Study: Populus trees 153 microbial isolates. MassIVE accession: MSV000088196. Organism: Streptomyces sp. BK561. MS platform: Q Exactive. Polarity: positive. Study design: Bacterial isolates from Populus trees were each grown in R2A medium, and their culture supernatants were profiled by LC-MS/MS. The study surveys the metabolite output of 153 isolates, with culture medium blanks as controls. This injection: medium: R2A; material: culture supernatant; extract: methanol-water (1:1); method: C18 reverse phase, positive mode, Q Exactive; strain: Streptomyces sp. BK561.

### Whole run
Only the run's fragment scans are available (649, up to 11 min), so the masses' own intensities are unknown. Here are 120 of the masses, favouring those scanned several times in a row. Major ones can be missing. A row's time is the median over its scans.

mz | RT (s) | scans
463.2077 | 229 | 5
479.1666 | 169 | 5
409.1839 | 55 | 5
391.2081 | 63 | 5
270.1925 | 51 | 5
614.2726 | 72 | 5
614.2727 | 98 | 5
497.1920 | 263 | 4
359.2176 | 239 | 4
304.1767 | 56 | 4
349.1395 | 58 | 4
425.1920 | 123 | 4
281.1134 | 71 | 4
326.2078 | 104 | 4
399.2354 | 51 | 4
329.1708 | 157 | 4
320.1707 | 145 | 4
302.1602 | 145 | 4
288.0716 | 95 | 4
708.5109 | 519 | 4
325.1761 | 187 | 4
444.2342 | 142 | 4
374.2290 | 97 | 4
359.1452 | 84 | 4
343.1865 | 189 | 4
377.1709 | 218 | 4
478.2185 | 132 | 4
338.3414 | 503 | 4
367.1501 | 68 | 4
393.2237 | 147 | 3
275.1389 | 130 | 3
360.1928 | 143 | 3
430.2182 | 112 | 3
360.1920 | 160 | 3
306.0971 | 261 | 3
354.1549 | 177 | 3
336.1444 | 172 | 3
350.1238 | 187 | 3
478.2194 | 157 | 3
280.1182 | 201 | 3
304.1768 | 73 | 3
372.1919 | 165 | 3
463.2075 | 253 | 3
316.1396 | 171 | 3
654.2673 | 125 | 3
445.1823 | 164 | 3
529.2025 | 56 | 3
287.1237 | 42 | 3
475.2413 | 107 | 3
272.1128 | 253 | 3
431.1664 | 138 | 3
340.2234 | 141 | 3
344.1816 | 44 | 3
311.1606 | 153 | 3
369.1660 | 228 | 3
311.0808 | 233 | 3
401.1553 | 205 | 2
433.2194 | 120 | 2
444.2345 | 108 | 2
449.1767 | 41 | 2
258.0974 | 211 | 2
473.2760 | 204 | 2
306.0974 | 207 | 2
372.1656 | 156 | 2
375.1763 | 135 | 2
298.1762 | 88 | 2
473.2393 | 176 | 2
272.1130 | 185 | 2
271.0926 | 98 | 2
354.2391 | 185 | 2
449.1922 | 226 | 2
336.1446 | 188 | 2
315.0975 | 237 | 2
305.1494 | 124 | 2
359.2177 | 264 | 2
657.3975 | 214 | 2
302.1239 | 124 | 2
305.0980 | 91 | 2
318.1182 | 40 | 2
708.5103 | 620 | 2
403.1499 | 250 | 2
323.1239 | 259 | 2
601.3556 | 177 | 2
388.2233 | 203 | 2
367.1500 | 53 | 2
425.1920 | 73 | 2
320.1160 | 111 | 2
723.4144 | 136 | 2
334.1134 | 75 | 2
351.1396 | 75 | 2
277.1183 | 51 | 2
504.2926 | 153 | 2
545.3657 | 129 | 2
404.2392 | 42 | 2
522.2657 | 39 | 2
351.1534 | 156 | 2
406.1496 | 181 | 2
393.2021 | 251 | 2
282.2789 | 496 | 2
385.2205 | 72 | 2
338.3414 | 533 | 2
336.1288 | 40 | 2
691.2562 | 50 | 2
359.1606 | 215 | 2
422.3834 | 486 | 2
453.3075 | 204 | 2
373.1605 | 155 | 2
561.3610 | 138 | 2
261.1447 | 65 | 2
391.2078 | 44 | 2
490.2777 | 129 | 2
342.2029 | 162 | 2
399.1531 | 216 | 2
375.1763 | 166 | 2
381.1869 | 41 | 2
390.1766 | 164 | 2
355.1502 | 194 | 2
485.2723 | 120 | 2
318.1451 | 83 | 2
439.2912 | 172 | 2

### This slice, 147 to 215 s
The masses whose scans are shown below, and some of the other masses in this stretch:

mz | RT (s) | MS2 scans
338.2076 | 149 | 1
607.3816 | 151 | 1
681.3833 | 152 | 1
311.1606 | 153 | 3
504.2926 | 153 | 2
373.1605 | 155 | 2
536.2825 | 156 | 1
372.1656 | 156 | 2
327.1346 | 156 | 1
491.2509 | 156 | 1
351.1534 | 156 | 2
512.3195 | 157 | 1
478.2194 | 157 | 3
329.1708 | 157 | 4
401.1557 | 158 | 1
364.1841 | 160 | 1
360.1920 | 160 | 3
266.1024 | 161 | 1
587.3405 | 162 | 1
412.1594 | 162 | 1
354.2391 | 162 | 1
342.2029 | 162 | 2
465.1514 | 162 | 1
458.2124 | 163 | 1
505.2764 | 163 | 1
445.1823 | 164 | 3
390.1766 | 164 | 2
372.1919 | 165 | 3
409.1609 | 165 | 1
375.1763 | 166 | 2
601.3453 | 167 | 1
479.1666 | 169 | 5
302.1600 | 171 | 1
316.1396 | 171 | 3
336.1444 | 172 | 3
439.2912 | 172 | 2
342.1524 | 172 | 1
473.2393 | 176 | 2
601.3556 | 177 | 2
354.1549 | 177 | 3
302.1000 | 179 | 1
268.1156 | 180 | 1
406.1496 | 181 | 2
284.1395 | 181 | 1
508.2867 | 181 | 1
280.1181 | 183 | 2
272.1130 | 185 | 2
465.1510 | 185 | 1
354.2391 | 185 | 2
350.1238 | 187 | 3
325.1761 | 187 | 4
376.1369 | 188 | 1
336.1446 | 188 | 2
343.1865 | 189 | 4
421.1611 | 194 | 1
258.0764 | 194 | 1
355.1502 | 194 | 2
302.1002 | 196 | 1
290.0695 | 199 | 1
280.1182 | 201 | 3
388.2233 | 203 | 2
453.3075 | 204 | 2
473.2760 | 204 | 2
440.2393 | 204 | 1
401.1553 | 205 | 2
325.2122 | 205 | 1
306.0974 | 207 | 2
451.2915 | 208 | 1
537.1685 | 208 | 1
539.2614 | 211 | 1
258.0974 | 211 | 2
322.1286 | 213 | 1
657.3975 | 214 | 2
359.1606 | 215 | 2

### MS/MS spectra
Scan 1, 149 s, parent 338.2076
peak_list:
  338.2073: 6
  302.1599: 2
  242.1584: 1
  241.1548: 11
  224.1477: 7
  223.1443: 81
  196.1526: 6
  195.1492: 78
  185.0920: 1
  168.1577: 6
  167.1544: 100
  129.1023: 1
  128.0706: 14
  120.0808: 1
Ion C17H28N3O4+, likely [M+H]+ of C17H27N3O4; structure open. (p = 0.89). Likely class: Carboxylic acids and derivatives.
Peak assignments:
- m/z 128.0706 C6H10NO2+
- m/z 167.1544 C10H19N2+ (loss of C7H9NO4)
- m/z 195.1492 C11H19N2O+ (loss of C6H9NO3)
- m/z 223.1443 C12H19N2O2+ (loss of C5H9NO2)
- m/z 241.1548 C12H21N2O3+ (loss of C5H7NO)
- m/z 338.2073 C17H28N3O4+ precursor

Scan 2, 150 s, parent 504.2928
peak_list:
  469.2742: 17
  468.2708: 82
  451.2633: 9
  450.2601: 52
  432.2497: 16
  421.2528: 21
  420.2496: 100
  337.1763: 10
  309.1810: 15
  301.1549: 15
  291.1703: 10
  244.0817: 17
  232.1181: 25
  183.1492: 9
Mass differences fit 2 H2O to 468.2708, 3 H2O to 450.2601. No confident formula. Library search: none.

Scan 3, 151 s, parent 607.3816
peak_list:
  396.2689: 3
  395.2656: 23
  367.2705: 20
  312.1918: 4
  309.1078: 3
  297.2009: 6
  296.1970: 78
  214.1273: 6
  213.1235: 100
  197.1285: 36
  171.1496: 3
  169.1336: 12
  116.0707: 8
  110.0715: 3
Tentatively CC(C)C(NC(=O)C1CCCN1)C(=O)NC(C(=O)NC(C(=O)N1CCCC1C(=O)N1CCCC1C(=O)O)C(C)C)C(C)C or a related isomer (C30H50N6O7, [M+H]+). (p = 0.65). Likely class: Polypeptides.
Peak assignments:
- m/z 116.0707 C5H10NO2+
- m/z 169.1336 C9H17N2O+
- m/z 197.1285 C10H17N2O2+
- m/z 213.1235 C10H17N2O3+
- m/z 296.1970 C15H26N3O3+
- m/z 395.2656 C20H35N4O4+

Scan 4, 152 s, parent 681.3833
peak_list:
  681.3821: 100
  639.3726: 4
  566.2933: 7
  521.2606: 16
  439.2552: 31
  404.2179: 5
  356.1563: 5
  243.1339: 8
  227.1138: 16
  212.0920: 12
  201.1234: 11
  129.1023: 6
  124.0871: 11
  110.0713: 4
Mass differences fit C2H2O to 639.3726. By mass alone: 129.1023 C6H13N2O+, 124.0871 C6H10N3+, 110.0713 C5H8N3+. No confident formula. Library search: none.

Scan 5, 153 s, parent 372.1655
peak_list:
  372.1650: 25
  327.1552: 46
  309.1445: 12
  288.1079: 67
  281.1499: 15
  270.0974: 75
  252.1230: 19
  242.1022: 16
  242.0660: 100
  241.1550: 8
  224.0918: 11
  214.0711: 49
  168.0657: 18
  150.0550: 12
Ion C17H26NO8+, likely [M+H]+ of C17H25NO8; structure open. This scan alone may not settle the call. (p = 0.88).
Peak assignments:
- m/z 150.0550 C8H8NO2+
- m/z 168.0657 C8H10NO3+
- m/z 214.0711 C9H12NO5+ (loss of C8H14O3)
- m/z 224.0918 C11H14NO4+ (loss of C6H12O4)
- m/z 242.0660 C10H12NO6+ (loss of C7H14O2)
- m/z 242.1022 C11H16NO5+ (loss of C6H10O3)
- m/z 252.1230 C13H18NO4+ (loss of C4H8O4)
- m/z 270.0974 C12H16NO6+ (loss of C5H10O2)
- m/z 288.1079 C12H18NO7+ (loss of C5H8O)
- m/z 372.1650 C17H26NO8+ precursor

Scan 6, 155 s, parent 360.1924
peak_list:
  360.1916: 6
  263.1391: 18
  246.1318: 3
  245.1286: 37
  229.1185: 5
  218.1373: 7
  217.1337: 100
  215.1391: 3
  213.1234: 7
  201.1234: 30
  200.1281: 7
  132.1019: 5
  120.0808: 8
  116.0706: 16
Reads as calcium adduct ion (CaC15H32N2O5+). (p = 0.52)

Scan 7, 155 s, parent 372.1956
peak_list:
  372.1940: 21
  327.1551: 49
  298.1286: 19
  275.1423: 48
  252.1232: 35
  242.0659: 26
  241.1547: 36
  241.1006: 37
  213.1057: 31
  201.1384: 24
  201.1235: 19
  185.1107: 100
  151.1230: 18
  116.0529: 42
Ion C17H30N3O4S+, likely [M+H]+ of C17H29N3O4S; structure open. This scan alone may not settle the call. (p = 0.76).
Peak assignments:
- m/z 116.0529 C5H10NS+
- m/z 151.1230 C9H15N2+
- m/z 185.1107 C9H17N2S+ (loss of C8H13NO4)
- m/z 201.1235 C9H17N2O3+ (loss of C8H13NOS)
- m/z 201.1384 C13H17N2+
- m/z 213.1057 C10H17N2OS+ (loss of C7H13NO3)
- m/z 241.1006 C11H17N2O2S+ (loss of C6H13NO2)
- m/z 241.1547 C12H21N2O3+ (loss of C5H9NOS)
- m/z 252.1232 C13H18NO4+ (loss of C4H12N2S)
- m/z 275.1423 C12H23N2O3S+ (loss of C5H7NO)
- m/z 372.1940 C17H30N3O4S+ precursor

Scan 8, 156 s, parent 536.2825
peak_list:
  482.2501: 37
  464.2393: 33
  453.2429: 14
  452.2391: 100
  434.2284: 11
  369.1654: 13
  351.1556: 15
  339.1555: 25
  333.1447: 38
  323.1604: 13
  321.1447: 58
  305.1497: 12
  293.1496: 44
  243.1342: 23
Mass differences fit 3 H2O to 482.2501. No confident formula. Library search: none.

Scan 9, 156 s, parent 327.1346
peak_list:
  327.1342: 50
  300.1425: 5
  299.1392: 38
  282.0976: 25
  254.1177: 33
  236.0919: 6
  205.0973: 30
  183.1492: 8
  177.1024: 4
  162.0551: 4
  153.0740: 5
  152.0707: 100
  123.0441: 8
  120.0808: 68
Ion C18H19N2O4+, likely [M+H]+ of C18H18N2O4; structure open. (p = 0.87). Likely class: Carboxylic acids and derivatives.
Candidates for C18H18N2O4 [M+H]+, with the chance of each:
- O=C1NC(Cc2ccc(O)c(O)c2)C(=O)NC1Cc1ccccc1, p=43%
- other, p=57%
Peak assignments:
- m/z 123.0441 C7H7O2+
- m/z 152.0707 C8H10NO2+ (loss of C10H9NO2)
- m/z 162.0551 C9H8NO2+ (loss of C9H11NO2)
- m/z 177.1024 C10H13N2O+ (loss of C8H6O3)
- m/z 205.0973 C11H13N2O2+ (loss of C7H6O2)
- m/z 236.0919 C12H14NO4+ (loss of C6H5N)
- m/z 254.1177 C16H16NO2+ (loss of C2H3NO2)
- m/z 299.1392 C17H19N2O3+ (loss of CO)
- m/z 327.1342 C18H19N2O4+ precursor

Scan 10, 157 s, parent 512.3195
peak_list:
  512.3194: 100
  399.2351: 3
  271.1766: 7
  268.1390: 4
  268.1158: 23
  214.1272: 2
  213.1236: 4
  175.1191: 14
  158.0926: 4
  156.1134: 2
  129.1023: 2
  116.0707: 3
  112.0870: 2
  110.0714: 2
Ion C23H42N7O6+, likely [M+H]+ of C23H41N7O6; structure open. (p = 0.79).
Peak assignments:
- m/z 110.0714 C5H8N3+
- m/z 112.0870 C5H10N3+
- m/z 116.0707 C5H10NO2+
- m/z 129.1023 C6H13N2O+
- m/z 156.1134 C7H14N3O+
- m/z 158.0926 C6H12N3O2+
- m/z 175.1191 C6H15N4O2+
- m/z 213.1236 C10H17N2O3+
- m/z 268.1158 C9H14N7O3+
- m/z 271.1766 C12H23N4O3+
- m/z 399.2351 C17H31N6O5+ (loss of C6H11NO)
- m/z 512.3194 C23H42N7O6+ precursor

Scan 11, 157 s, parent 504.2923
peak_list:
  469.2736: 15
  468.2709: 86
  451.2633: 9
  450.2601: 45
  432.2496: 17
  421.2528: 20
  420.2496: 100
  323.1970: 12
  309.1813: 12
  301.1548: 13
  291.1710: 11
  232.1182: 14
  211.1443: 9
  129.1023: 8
Mass differences fit 2 H2O to 468.2709, 3 H2O to 450.2601. By mass alone: 129.1023 C6H13N2O+. No confident formula. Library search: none.

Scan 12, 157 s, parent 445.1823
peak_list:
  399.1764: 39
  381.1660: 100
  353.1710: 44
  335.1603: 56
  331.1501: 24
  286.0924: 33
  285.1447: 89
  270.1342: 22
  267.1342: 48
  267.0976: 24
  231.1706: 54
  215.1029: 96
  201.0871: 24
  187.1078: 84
Ion C19H29N2O10+, likely [M+H]+ of C19H28N2O10; structure open. (p = 0.90). Likely class: Carboxylic acids and derivatives.
Peak assignments:
- m/z 187.1078 C8H15N2O3+
- m/z 201.0871 C8H13N2O4+
- m/z 215.1029 C9H15N2O4+
- m/z 231.1706 C11H23N2O3+
- m/z 267.0976 C12H15N2O5+ (loss of C7H14O5)
- m/z 267.1342 C13H19N2O4+ (loss of C6H10O6)
- m/z 270.1342 C13H20NO5+ (loss of C6H9NO5)
- m/z 285.1447 C13H21N2O5+ (loss of C6H8O5)
- m/z 286.0924 C12H16NO7+ (loss of C7H13NO3)
- m/z 331.1501 C14H23N2O7+ (loss of C5H6O3)
- m/z 335.1603 C17H23N2O5+ (loss of C2H6O5)
- m/z 353.1710 C17H25N2O6+ (loss of C2H4O4)
- m/z 381.1660 C18H25N2O7+ (loss of CH2O2 + H2O)
- m/z 399.1764 C18H27N2O8+ (loss of CH2O2)

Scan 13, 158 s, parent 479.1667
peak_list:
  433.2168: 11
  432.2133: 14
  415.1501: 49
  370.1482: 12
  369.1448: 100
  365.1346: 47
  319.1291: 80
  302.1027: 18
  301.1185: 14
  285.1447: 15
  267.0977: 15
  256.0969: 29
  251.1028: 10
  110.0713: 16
Ion C22H27N2O10+, likely [M+H]+ of C22H26N2O10; structure open. This scan alone may not settle the call. (p = 0.81).
Peak assignments:
- m/z 251.1028 C12H15N2O4+
- m/z 256.0969 C15H14NO3+
- m/z 267.0977 C12H15N2O5+
- m/z 285.1447 C13H21N2O5+ (loss of C9H6O5)
- m/z 301.1185 C16H17N2O4+ (loss of C6H10O6)
- m/z 302.1027 C16H16NO5+ (loss of C6H11NO5)
- m/z 319.1291 C16H19N2O5+ (loss of C6H8O5)
- m/z 365.1346 C17H21N2O7+ (loss of C5H6O3)
- m/z 369.1448 C20H21N2O5+ (loss of C2H6O5)
- m/z 415.1501 C21H23N2O7+ (loss of CH2O2 + H2O)

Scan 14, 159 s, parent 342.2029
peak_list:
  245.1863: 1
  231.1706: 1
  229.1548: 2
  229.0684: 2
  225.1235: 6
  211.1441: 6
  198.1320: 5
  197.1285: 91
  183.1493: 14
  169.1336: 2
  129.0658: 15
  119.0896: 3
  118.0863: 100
Best ion formula, uncertain: C16H28N3O5+. (p = 0.85).
Peak assignments:
- m/z 118.0863 C5H12NO2+
- m/z 129.0658 C5H9N2O2+
- m/z 183.1493 C10H19N2O+ (loss of C6H9NO4)
- m/z 197.1285 C10H17N2O2+ (loss of C6H11NO3)
- m/z 211.1441 C11H19N2O2+ (loss of C5H9NO3)
- m/z 225.1235 C11H17N2O3+ (loss of C5H11NO2)

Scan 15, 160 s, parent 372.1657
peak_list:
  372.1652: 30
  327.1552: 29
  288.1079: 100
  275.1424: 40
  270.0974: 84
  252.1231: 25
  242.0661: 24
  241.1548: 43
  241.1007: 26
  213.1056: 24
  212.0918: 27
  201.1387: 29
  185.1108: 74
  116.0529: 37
Composition C17H26NO8+; not identified further. This scan alone may not settle the call.

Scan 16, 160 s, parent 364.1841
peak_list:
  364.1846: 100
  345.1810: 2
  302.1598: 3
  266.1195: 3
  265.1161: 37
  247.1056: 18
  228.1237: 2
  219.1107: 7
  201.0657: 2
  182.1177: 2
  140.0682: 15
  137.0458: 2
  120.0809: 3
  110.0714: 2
Ion C16H27N3NaO5+, likely [M+Na]+ of C16H27N3O5; structure open. (p = 0.89).
Peak assignments:
- m/z 110.0714 C5H8N3+
- m/z 140.0682 C5H11NNaO2+
- m/z 182.1177 C10H16NO2+ (loss of C6H11N2NaO3)
- m/z 219.1107 C10H16N2NaO2+ (loss of C6H11NO3)
- m/z 228.1237 C11H18NO4+ (loss of C5H9N2NaO)
- m/z 247.1056 C11H16N2NaO3+ (loss of C5H11NO2)
- m/z 265.1161 C11H18N2NaO4+ (loss of C5H9NO)
- m/z 364.1846 C16H27N3NaO5+ precursor

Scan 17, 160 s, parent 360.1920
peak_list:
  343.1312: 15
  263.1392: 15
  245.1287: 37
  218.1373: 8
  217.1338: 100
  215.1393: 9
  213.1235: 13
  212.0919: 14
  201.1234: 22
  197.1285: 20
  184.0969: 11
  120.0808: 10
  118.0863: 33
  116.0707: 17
Tentatively Pro-Phe-Pro, O=C(NC(Cc1ccccc1)C(=O)N1CCCC1C(=O)O)C1CCCN1 or a related isomer (C19H25N3O4, [M+H]+). (p = 0.51). Likely class: Polypeptides.
Candidates for C19H25N3O4 [M+H]+, with the chance of each:
- Pro-Phe-Pro, O=C(NC(Cc1ccccc1)C(=O)N1CCCC1C(=O)O)C1CCCN1, p=28%
- Phe-Pro-Pro, NC(Cc1ccccc1)C(=O)N1CCCC1C(=O)N1CCCC1C(=O)O, p=22%
- other, p=50%
Peak assignments:
- m/z 116.0707 C5H10NO2+
- m/z 118.0863 C5H12NO2+
- m/z 184.0969 C9H14NO3+ (loss of C10H12N2O)
- m/z 197.1285 C10H17N2O2+ (loss of C9H9NO2)
- m/z 201.1234 C9H17N2O3+ (loss of C10H9NO)
- m/z 212.0919 C10H14NO4+ (loss of C9H12N2)
- m/z 213.1235 C10H17N2O3+ (loss of C9H9NO)
- m/z 215.1393 C10H19N2O3+ (loss of C9H7NO)
- m/z 217.1338 C13H17N2O+ (loss of C6H9NO3)
- m/z 245.1287 C14H17N2O2+ (loss of C5H9NO2)
- m/z 263.1392 C14H19N2O3+ (loss of C5H7NO)

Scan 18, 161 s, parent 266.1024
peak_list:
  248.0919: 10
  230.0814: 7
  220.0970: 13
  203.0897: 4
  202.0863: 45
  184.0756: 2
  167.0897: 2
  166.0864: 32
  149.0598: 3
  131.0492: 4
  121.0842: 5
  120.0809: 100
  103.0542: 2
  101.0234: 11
Composition C13H16NO5+; not identified further. (p = 1.00). Likely class: Carboxylic acids and derivatives.
Peak assignments:
- m/z 101.0234 C4H5O3+ (loss of C9H11NO2)
- m/z 166.0864 C9H12NO2+ (loss of C4H4O3)
- m/z 202.0863 C12H12NO2+ (loss of CH2O2 + H2O)
- m/z 220.0970 C12H14NO3+ (loss of CH2O2)
- m/z 230.0814 C13H12NO3+ (loss of 2 H2O)
- m/z 248.0919 C13H14NO4+ (loss of H2O)

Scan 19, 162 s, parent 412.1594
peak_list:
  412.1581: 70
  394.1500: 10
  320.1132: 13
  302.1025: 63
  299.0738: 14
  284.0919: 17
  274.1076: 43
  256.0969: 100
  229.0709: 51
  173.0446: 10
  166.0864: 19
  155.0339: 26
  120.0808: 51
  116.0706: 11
Best ion formula, uncertain: C19H26NO9+. This ion alone may not settle the call. (p = 0.65).
Peak assignments:
- m/z 116.0706 C5H10NO2+
- m/z 155.0339 C7H7O4+
- m/z 166.0864 C9H12NO2+
- m/z 173.0446 C7H9O5+
- m/z 229.0709 C10H13O6+ (loss of C9H13NO3)
- m/z 274.1076 C15H16NO4+ (loss of C4H10O5)
- m/z 284.0919 C16H14NO4+
- m/z 302.1025 C16H16NO5+
- m/z 320.1132 C16H18NO6+ (loss of C3H8O3)
- m/z 394.1500 C19H24NO8+ (loss of H2O)
- m/z 412.1581 C19H26NO9+ precursor

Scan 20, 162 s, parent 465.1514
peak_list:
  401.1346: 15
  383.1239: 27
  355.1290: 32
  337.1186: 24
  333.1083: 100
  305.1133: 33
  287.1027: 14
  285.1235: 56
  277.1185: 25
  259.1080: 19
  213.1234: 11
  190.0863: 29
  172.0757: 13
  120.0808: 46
Mass differences fit CH2O2 + H2O to 401.1346, C5H8O4 to 333.1083. Candidate ion formulas, none certain: C21H25N2O10+ 0.71; C22H29N2O5S2+ 0.11. Under C21H25N2O10+: assigned ions: 401.1346 C20H21N2O7+, 383.1239 C20H19N2O6+, 355.1290 C19H19N2O5+, 337.1186 C19H17N2O4+, 333.1083 C16H17N2O6+, 305.1133 C15H17N2O5+, 287.1027 C15H15N2O4+, 285.1235 C16H17N2O3+, 277.1185 C14H17N2O4+, 259.1080 C14H15N2O3+, 213.1234 C10H17N2O3+, 190.0863 C11H12NO2+, 172.0757 C11H10NO+. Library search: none.

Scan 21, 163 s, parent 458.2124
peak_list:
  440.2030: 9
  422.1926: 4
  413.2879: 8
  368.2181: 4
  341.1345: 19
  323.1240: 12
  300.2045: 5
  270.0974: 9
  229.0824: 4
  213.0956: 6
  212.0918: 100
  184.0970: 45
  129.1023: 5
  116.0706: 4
Ion C20H32N3O9+, likely [M+H]+ of C20H31N3O9; structure open. (p = 0.95). Likely class: Carboxylic acids and derivatives.
Peak assignments:
- m/z 116.0706 C5H10NO2+
- m/z 129.1023 C6H13N2O+
- m/z 184.0970 C9H14NO3+
- m/z 212.0918 C10H14NO4+
- m/z 229.0824 C9H13N2O5+
- m/z 270.0974 C12H16NO6+ (loss of C8H16N2O3)
- m/z 323.1240 C15H19N2O6+ (loss of C5H13NO3)
- m/z 341.1345 C15H21N2O7+ (loss of C5H11NO2)
- m/z 368.2181 C18H30N3O5+ (loss of C2H2O4)
- m/z 422.1926 C20H28N3O7+ (loss of 2 H2O)
- m/z 440.2030 C20H30N3O8+ (loss of H2O)

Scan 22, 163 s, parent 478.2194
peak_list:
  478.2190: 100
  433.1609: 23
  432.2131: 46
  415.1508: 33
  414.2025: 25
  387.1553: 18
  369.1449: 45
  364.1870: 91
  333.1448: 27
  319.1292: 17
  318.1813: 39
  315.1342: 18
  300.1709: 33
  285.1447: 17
Ion C23H32N3O8+, likely [M+H]+ of C23H31N3O8; structure open. (p = 0.89).
Peak assignments:
- m/z 285.1447 C13H21N2O5+ (loss of C10H11NO3)
- m/z 300.1709 C17H22N3O2+ (loss of C6H10O6)
- m/z 315.1342 C17H19N2O4+ (loss of C6H13NO4)
- m/z 318.1813 C17H24N3O3+ (loss of C6H8O5)
- m/z 319.1292 C16H19N2O5+ (loss of C7H13NO3)
- m/z 333.1448 C17H21N2O5+ (loss of C6H11NO3)
- m/z 364.1870 C18H26N3O5+ (loss of C5H6O3)
- m/z 369.1449 C20H21N2O5+
- m/z 387.1553 C20H23N2O6+ (loss of C3H9NO2)
- m/z 414.2025 C22H28N3O5+ (loss of CH2O2 + H2O)
- m/z 415.1508 C21H23N2O7+
- m/z 432.2131 C22H30N3O6+ (loss of CH2O2)
- m/z 433.1609 C21H25N2O8+ (loss of C2H7N)
- m/z 478.2190 C23H32N3O8+ precursor

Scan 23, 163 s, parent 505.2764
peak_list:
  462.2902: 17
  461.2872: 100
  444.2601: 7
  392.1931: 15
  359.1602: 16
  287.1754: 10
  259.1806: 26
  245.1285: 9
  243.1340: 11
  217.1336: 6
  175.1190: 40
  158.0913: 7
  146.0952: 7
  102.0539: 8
Ion C24H37N6O6+, likely [M+H]+ of C24H36N6O6; structure open. (p = 0.83).
Peak assignments:
- m/z 175.1190 C6H15N4O2+
- m/z 217.1336 C13H17N2O+
- m/z 243.1340 C11H19N2O4+
- m/z 245.1285 C14H17N2O2+
- m/z 259.1806 C16H23N2O+
- m/z 287.1754 C17H23N2O2+
- m/z 359.1602 C19H23N2O5+ (loss of C5H14N4O)
- m/z 392.1931 C18H26N5O5+ (loss of C6H11NO)
- m/z 444.2601 C23H34N5O4+ (loss of CH3NO2)
- m/z 461.2872 C23H37N6O4+ (loss of CO2)

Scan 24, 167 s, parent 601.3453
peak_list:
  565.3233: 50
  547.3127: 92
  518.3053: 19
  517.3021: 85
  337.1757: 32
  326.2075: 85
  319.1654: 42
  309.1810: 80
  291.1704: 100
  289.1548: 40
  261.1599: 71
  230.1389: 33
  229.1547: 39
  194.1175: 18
Ion C28H49N4O10+, likely [M+H]+ of C28H48N4O10; structure open. (p = 0.72).
Peak assignments:
- m/z 194.1175 C11H16NO2+
- m/z 229.1547 C11H21N2O3+
- m/z 230.1389 C11H20NO4+
- m/z 261.1599 C15H21N2O2+
- m/z 289.1548 C16H21N2O3+
- m/z 291.1704 C16H23N2O3+
- m/z 309.1810 C16H25N2O4+
- m/z 319.1654 C17H23N2O4+
- m/z 326.2075 C16H28N3O4+
- m/z 337.1757 C17H25N2O5+
- m/z 547.3127 C28H43N4O7+ (loss of 3 H2O)
- m/z 565.3233 C28H45N4O8+ (loss of 2 H2O)

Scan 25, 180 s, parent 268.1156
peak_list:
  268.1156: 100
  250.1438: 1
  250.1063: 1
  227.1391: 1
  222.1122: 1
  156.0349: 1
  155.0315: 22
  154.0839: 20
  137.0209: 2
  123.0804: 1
Ion C11H19NNaO5+, likely [M+Na]+ of C11H19NO5; structure open. (p = 1.00). Likely class: Carboxylic acids and derivatives.
Peak assignments:
- m/z 137.0209 C5H6NaO3+ (loss of C6H13NO2)
- m/z 154.0839 C6H13NNaO2+ (loss of C5H6O3)
- m/z 155.0315 C5H8NaO4+ (loss of C6H11NO)
- m/z 268.1156 C11H19NNaO5+ precursor

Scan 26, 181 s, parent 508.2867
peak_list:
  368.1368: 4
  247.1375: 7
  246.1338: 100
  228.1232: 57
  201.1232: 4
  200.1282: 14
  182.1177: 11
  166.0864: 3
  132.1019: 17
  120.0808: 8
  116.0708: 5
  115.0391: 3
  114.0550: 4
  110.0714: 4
By mass alone: 132.1019 C6H14NO2+, 116.0708 C5H10NO2+. No confident formula. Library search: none.

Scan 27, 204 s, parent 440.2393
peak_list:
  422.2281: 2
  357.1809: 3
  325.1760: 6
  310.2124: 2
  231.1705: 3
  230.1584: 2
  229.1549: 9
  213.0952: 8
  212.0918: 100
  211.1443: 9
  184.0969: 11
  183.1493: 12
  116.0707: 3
Ion C21H34N3O7+, likely [M+H]+ of C21H33N3O7; structure open. (p = 0.97).
Peak assignments:
- m/z 183.1493 C10H19N2O+
- m/z 184.0969 C9H14NO3+
- m/z 211.1443 C11H19N2O2+
- m/z 212.0918 C10H14NO4+
- m/z 229.1549 C11H21N2O3+
- m/z 325.1760 C16H25N2O5+ (loss of C5H9NO2)

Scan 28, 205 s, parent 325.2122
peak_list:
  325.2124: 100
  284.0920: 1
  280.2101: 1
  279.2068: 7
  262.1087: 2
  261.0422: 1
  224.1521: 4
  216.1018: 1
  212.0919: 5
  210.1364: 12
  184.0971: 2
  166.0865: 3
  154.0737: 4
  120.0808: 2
Composition C17H29N2O4+; not identified further. (p = 0.95). Likely class: Carboxylic acids and derivatives.
Peak assignments:
- m/z 154.0737 C7H10N2O2+•
- m/z 166.0865 C9H12NO2+ (loss of C8H17NO2)
- m/z 184.0971 C9H14NO3+ (loss of C8H15NO)
- m/z 210.1364 C11H18N2O2+•
- m/z 212.0919 C10H14NO4+ (loss of C7H15N)
- m/z 224.1521 C12H20N2O2+•
- m/z 279.2068 C16H27N2O2+ (loss of CH2O2)
- m/z 325.2124 C17H29N2O4+ precursor

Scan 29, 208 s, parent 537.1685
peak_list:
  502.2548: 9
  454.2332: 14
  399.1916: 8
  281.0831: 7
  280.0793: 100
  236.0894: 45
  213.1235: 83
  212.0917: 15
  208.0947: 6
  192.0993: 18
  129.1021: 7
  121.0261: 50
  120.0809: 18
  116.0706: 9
Ion C22H30N2NaO12+, likely [2M+Na]+ of C11H15NO6; structure open. (p = 0.89). Likely class: Carboxylic acids and derivatives. This ion alone may not settle the call.
Peak assignments:
- m/z 116.0706 C5H10NO2+
- m/z 121.0261 C5H6NaO2+
- m/z 129.1021 C6H13N2O+
- m/z 192.0993 C9H15NNaO2+
- m/z 208.0947 C9H15NNaO3+
- m/z 212.0917 C10H14NO4+
- m/z 213.1235 C10H17N2O3+
- m/z 236.0894 C10H15NNaO4+
- m/z 280.0793 C11H15NNaO6+

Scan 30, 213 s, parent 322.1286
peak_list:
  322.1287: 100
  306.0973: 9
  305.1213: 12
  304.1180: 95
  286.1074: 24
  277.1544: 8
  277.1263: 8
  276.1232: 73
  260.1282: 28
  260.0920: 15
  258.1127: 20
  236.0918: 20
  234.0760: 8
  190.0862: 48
Ion C16H20NO6+, likely [M+H]+ of C16H19NO6; structure open. (p = 0.85).
Peak assignments:
- m/z 190.0862 C11H12NO2+ (loss of C5H8O4)
- m/z 234.0760 C12H12NO4+ (loss of C4H8O2)
- m/z 236.0918 C12H14NO4+ (loss of C4H6O2)
- m/z 258.1127 C15H16NO3+ (loss of CH2O2 + H2O)
- m/z 260.0920 C14H14NO4+ (loss of C2H6O2)
- m/z 260.1282 C15H18NO3+ (loss of CH2O3)
- m/z 276.1232 C15H18NO4+ (loss of CH2O2)
- m/z 286.1074 C16H16NO4+ (loss of 2 H2O)
- m/z 304.1180 C16H18NO5+ (loss of H2O)
- m/z 306.0973 C15H16NO6+ (loss of CH4)
- m/z 322.1287 C16H20NO6+ precursor

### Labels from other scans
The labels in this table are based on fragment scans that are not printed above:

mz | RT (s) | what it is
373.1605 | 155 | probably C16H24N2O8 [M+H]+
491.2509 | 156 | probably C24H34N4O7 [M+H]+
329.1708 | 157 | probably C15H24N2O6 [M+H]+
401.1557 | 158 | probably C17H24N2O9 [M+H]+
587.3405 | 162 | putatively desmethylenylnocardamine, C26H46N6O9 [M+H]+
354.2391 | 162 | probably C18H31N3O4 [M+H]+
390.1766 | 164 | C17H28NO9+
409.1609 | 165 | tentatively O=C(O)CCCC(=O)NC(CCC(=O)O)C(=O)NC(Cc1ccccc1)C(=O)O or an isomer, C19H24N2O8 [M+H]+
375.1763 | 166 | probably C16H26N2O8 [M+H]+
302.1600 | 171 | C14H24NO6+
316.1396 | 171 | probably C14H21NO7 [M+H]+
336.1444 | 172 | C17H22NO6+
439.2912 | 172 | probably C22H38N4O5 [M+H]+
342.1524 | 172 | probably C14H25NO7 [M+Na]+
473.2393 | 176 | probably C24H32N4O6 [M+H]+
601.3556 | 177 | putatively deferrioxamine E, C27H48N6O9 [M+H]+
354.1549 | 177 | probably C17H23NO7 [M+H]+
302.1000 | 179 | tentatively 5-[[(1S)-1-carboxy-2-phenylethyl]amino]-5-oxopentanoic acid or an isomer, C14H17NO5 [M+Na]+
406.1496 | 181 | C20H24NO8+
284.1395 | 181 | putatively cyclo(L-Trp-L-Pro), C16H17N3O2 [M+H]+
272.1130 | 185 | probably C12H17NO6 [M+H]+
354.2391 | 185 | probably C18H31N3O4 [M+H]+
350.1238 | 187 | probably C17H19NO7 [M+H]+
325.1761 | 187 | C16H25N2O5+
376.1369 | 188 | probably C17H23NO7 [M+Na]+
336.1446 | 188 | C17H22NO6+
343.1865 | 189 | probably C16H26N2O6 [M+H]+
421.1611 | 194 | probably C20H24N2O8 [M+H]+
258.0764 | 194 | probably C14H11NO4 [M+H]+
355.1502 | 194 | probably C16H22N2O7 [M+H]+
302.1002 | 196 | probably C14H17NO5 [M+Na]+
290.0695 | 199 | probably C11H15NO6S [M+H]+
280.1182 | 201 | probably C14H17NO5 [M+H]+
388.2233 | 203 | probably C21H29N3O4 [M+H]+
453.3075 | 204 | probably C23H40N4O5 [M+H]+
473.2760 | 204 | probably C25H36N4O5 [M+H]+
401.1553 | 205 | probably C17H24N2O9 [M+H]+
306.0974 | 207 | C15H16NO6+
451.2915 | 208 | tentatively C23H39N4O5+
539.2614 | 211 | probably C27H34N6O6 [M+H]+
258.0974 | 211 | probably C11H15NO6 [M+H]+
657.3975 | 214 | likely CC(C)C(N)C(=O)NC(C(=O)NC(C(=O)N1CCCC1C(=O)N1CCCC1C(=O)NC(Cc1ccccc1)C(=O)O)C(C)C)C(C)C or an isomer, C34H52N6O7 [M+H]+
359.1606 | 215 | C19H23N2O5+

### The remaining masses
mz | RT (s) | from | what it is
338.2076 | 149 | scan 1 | probably C17H27N3O4 [M+H]+
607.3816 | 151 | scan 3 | tentatively CC(C)C(NC(=O)C1CCCN1)C(=O)NC(C(=O)NC(C(=O)N1CCCC1C(=O)N1CCCC1C(=O)O)C(C)C)C(C)C or an isomer, C30H50N6O7 [M+H]+
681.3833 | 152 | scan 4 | unlabelled
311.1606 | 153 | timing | probably [M+H-H2O]+ of the molecule that gives 329.1708 (C15H24N2O6)
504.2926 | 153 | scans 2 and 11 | unlabelled
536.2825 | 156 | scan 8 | unlabelled
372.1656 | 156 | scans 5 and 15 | probably C17H25NO8 [M+H]+
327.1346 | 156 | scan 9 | probably C18H18N2O4 [M+H]+
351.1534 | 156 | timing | probably [M+Na]+ of the molecule that gives 329.1708 (C15H24N2O6)
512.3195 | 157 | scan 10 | probably C23H41N7O6 [M+H]+
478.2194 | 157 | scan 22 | probably C23H31N3O8 [M+H]+
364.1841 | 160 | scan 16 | probably C16H27N3O5 [M+Na]+
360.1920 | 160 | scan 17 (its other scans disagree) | tentatively Pro-Phe-Pro or an isomer, C19H25N3O4 [M+H]+
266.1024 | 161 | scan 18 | C13H16NO5+
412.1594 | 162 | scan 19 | tentatively C19H26NO9+
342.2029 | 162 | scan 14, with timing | probably [M+H]+ of the molecule that gives 364.1841 (C16H27N3O5)
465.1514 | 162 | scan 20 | unlabelled
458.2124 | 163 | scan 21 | probably C20H31N3O9 [M+H]+
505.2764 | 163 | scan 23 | probably C24H36N6O6 [M+H]+
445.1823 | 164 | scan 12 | probably C19H28N2O10 [M+H]+
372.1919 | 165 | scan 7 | probably C17H29N3O4S [M+H]+
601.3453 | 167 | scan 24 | probably C28H48N4O10 [M+H]+
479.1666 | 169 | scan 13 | probably C22H26N2O10 [M+H]+
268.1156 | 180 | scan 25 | probably C11H19NO5 [M+Na]+
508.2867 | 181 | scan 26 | unlabelled
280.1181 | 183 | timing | probably [M+H]+ of the molecule that gives 302.1000 (C14H17NO5)
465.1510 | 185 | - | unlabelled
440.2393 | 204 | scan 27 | probably C21H33N3O7 [M+H]+
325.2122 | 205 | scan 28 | C17H29N2O4+
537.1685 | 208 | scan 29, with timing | probably [2M+Na]+ of the molecule that gives 258.0974 (C11H15NO6)
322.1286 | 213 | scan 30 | probably C16H19NO6 [M+H]+

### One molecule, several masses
- At 157 s, 3 masses probably come from one molecule, C15H24N2O6: 329.1708 [M+H]+, 351.1534 [M+Na]+ and 311.1606 [M+H-H2O]+.
- At 160 s, 2 masses probably come from one molecule, C16H27N3O5: 364.1841 [M+Na]+ and 342.2029 [M+H]+.
- At 179 s, 2 masses probably come from one molecule, tentatively 5-[[(1S)-1-carboxy-2-phenylethyl]amino]-5-oxopentanoic acid or an isomer (C14H17NO5): 302.1000 [M+Na]+ and 280.1181 [M+H]+.
- At 211 s, 2 masses probably come from one molecule, C11H15NO6: 258.0974 [M+H]+ and 537.1685 [2M+Na]+.